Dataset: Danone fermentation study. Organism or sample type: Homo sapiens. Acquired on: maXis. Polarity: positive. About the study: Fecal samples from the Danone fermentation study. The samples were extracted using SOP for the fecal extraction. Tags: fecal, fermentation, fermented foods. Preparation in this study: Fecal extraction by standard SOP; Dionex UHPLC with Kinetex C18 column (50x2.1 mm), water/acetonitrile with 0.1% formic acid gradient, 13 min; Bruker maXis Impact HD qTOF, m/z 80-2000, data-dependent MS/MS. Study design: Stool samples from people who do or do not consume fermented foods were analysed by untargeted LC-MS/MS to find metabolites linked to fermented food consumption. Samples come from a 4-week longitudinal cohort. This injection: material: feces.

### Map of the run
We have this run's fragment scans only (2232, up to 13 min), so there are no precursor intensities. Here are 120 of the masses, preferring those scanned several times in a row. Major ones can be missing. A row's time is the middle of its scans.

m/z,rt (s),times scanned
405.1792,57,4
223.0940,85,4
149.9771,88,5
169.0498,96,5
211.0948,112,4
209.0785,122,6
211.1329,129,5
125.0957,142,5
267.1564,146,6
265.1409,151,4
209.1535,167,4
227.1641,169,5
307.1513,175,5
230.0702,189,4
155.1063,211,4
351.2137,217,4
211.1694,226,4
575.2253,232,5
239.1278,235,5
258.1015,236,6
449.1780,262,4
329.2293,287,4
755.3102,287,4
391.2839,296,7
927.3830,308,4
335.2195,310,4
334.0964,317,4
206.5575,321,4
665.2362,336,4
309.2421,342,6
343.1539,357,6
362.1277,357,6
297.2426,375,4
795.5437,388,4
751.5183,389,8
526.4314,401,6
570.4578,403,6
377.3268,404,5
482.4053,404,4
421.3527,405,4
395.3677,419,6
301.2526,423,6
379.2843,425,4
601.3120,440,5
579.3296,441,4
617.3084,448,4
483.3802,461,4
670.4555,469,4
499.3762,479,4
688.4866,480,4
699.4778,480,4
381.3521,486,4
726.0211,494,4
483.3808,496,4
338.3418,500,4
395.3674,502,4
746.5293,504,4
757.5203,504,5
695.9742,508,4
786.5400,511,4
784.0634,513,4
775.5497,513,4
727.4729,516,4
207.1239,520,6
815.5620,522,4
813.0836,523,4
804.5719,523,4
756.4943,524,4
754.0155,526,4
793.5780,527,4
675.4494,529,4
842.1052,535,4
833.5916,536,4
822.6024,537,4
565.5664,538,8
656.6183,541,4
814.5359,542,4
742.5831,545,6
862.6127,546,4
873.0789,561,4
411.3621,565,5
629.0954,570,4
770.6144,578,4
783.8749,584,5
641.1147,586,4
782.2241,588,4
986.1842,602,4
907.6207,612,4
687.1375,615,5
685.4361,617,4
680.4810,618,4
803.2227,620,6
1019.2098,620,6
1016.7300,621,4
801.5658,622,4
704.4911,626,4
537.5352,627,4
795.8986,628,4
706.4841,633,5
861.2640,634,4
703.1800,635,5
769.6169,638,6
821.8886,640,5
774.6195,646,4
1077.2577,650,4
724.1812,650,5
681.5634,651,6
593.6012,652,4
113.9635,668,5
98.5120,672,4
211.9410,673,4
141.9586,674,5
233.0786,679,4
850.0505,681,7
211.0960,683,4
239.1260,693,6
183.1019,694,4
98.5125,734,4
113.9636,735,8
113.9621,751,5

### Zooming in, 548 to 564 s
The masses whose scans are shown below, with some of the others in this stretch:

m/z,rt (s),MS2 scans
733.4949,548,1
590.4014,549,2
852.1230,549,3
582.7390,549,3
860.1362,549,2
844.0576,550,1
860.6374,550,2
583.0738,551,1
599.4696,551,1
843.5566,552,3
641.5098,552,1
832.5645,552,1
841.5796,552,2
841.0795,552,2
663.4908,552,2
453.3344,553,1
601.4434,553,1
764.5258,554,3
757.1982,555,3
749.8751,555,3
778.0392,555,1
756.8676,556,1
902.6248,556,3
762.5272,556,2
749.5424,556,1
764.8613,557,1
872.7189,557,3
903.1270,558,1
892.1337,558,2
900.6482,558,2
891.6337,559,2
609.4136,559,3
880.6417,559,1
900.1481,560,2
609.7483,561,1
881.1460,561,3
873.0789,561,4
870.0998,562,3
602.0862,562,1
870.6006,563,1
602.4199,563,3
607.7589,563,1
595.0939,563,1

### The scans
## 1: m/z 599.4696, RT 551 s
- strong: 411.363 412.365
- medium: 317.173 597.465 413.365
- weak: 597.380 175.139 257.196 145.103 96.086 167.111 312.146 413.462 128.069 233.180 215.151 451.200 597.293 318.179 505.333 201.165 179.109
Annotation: Tentative composition C38H63O5+. A better scan would help confirm this. Estimated probability 0.70.
Fragment ions:
411.363 C29H47O+

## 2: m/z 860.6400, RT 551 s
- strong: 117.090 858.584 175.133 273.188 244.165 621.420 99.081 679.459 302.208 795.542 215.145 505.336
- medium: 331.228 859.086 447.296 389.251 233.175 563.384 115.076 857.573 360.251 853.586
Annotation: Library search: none. Formula: undetermined. Low-mass fragments fit 115.076 C6H11O2+, 99.081 C6H11O+.

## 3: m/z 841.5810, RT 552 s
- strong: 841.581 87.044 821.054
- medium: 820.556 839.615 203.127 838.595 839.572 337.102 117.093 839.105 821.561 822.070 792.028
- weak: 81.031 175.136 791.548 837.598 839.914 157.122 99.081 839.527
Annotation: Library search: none. Formula: undetermined. Low-mass fragments fit 99.081 C6H11O+, 87.044 C4H7O2+.

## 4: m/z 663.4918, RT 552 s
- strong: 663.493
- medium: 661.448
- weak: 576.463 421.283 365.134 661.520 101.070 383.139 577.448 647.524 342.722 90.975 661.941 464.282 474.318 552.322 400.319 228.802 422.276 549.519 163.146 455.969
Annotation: Tentative composition C36H68N2NaO7+. A better scan would help confirm this.

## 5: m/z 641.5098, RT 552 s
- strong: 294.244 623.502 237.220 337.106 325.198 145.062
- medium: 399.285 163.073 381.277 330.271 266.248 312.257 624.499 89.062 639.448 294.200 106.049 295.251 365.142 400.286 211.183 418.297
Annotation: Likely formula C36H68N2O7 ([M+H]+, ion C36H69N2O7+). Estimated probability 0.91. Class: Carboxylic acids and derivatives.
Ranked candidates for C36H68N2O7 [M+H]+:
Topostin D (D640), CCCCCCCCCCCCCC(CC(=O)NCC(=O)NC(CO)C(=O)O)OC(=O)CCCCCCCCCCCC(C)C 0.14
CC(C)CCCCCCCCCCCC(=O)OC(CCCCCCCCCCC(C)C)CC(=O)NCC(=O)NC(CO)C(=O)O 0.14
NAGlySer 15:0/16:0, CCCCCCCCCCCCCCC(=O)OC(CCCCCCCC)CCCCCCC(=O)NCC(=O)NC(CO)C(=O)O 0.04
something else 0.68
Fragment ions:
106.049 C3H8NO3+
266.248 C17H32NO+
294.244 C18H32NO2+
312.257 C21H32N2+•
325.198 C13H29N2O7+
381.277 C21H37N2O4+
399.285 C21H39N2O5+
623.502 C36H67N2O6+ loss of H2O

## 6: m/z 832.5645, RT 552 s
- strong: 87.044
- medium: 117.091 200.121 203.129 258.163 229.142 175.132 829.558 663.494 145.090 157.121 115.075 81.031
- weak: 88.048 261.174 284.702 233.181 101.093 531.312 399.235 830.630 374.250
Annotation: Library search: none. Formula: undetermined. Low-mass fragments fit 117.091 C6H13O2+, 115.075 C6H11O2+, 87.044 C4H7O2+.

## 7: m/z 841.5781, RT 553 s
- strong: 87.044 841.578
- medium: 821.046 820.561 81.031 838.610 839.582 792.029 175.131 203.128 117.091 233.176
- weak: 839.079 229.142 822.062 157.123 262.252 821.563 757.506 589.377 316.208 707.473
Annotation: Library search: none. Formula: undetermined. Low-mass fragments fit 157.123 C9H17O2+, 117.091 C6H13O2+, 87.044 C4H7O2+.

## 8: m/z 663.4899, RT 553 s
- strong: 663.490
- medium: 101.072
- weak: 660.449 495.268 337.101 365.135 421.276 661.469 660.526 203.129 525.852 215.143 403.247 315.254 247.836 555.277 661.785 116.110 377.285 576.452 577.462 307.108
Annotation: Elutes with scan 5, and the two masses fit one molecule, C36H68N2O7, as [M+H]+ there and [M+Na]+ here. So this ion is probably C36H68N2NaO7+.

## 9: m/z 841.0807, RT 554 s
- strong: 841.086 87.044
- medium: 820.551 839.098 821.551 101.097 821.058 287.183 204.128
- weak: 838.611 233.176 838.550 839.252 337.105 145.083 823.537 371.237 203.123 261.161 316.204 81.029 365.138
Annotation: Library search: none. Formula: undetermined. Low-mass fragments fit 101.097 C6H13O+, 87.044 C4H7O2+.

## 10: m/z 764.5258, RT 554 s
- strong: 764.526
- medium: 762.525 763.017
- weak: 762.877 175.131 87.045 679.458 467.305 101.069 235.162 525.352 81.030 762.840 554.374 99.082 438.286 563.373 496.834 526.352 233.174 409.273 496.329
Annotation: Tentative composition C43H75NO8P+. A better scan would help confirm this.

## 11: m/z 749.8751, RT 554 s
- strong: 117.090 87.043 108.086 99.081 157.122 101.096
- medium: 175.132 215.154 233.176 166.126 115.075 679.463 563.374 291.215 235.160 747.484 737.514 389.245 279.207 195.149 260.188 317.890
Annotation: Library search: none. Formula: undetermined. Low-mass fragments fit 99.081 C6H11O+, 87.043 C4H7O2+.

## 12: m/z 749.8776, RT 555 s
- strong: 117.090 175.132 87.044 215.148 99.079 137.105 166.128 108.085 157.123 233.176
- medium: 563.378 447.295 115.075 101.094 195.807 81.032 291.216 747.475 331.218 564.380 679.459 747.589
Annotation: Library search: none. Formula: undetermined. Low-mass fragments fit 157.123 C9H17O2+, 87.044 C4H7O2+.

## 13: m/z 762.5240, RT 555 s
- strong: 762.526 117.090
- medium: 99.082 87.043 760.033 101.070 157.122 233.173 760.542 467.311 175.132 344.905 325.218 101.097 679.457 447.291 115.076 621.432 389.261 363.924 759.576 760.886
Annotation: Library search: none. Formula: undetermined. Low-mass fragments fit 115.076 C6H11O2+, 101.097 C6H13O+.

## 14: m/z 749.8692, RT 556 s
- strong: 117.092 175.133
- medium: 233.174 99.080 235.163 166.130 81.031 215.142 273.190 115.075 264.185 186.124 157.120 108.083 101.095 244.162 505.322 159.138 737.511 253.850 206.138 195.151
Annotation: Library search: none. Formula: undetermined. Low-mass fragments fit 159.138 C9H19O2+, 117.092 C6H13O2+.

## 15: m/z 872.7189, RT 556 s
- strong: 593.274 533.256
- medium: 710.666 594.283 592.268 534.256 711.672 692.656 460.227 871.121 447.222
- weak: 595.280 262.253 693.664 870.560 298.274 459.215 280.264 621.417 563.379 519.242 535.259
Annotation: Composition C50H98NO10+; not identified further.

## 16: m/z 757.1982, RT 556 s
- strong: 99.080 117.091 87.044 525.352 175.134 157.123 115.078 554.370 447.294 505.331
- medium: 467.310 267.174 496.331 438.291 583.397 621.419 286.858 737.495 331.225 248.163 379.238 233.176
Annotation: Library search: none. Formula: undetermined. Low-mass fragments fit 157.123 C9H17O2+, 117.091 C6H13O2+, 87.044 C4H7O2+.

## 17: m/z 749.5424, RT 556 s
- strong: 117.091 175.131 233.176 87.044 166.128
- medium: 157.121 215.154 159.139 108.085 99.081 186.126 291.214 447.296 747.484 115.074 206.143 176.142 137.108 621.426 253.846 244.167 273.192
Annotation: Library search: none. Formula: undetermined. Low-mass fragments fit 99.081 C6H11O+, 87.044 C4H7O2+.

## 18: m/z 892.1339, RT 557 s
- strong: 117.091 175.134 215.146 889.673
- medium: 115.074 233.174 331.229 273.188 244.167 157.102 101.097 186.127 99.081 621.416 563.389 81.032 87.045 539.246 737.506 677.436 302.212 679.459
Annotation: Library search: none. Formula: undetermined. Low-mass fragments fit 157.102 C12H13+, 99.081 C6H11O+.

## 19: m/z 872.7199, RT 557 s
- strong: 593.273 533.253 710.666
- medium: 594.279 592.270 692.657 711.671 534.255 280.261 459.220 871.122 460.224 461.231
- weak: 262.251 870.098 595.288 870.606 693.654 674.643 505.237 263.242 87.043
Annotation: Composition C50H98NO10+; not identified further.

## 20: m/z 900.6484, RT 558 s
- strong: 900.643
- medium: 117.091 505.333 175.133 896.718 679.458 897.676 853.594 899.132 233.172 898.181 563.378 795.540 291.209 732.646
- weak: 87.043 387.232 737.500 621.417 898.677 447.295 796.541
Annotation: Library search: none. Formula: undetermined. Low-mass fragments fit 117.091 C6H13O2+.

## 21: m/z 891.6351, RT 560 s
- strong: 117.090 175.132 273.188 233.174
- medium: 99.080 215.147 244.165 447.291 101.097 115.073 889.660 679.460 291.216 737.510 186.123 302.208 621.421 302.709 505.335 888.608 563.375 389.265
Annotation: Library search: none. Formula: undetermined. Low-mass fragments fit 101.097 C6H13O+.

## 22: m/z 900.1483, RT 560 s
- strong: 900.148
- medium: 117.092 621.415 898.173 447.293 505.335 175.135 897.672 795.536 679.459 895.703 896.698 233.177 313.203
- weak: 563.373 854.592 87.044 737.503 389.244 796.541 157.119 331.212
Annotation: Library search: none. Formula: undetermined. Low-mass fragments fit 117.092 C6H13O2+, 87.044 C4H7O2+.

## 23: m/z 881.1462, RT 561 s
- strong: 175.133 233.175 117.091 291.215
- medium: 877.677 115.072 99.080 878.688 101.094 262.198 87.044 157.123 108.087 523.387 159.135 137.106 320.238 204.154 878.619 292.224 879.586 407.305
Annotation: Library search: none. Formula: undetermined. Low-mass fragments fit 157.123 C9H17O2+, 87.044 C4H7O2+.

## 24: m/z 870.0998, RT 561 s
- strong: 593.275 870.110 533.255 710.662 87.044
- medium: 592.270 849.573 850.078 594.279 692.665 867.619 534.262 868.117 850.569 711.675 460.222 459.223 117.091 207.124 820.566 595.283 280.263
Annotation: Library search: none. Formula: undetermined. Low-mass fragments fit 117.091 C6H13O2+, 87.044 C4H7O2+.

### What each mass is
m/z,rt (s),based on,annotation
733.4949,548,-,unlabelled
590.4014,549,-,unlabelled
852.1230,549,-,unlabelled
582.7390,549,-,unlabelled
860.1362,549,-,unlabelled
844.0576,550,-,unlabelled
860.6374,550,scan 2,unlabelled
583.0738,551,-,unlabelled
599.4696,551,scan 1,tentatively C38H63O5+
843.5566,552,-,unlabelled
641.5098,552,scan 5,probably C36H68N2O7 [M+H]+
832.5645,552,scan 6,unlabelled
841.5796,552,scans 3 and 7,unlabelled
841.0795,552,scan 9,unlabelled
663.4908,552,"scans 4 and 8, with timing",probably [M+Na]+ of the molecule that gives 641.5098 (C36H68N2O7)
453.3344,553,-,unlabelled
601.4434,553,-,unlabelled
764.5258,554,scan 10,tentatively C43H75NO8P+
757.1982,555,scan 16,unlabelled
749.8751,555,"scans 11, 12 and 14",unlabelled
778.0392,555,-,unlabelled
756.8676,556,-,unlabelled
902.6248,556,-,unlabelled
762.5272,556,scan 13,unlabelled
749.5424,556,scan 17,unlabelled
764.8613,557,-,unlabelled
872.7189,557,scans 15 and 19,probably C50H98NO10+
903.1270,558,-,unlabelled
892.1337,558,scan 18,unlabelled
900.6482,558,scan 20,unlabelled
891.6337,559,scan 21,unlabelled
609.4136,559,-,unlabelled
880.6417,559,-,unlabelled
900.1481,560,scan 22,unlabelled
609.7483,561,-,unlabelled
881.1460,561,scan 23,unlabelled
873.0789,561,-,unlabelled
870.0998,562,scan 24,unlabelled
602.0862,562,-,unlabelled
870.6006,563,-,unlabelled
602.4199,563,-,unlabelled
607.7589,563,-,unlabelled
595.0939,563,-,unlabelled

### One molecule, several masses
- At 552 s, 2 masses probably come from one molecule, C36H68N2O7: 641.5098 [M+H]+ and 663.4908 [M+Na]+.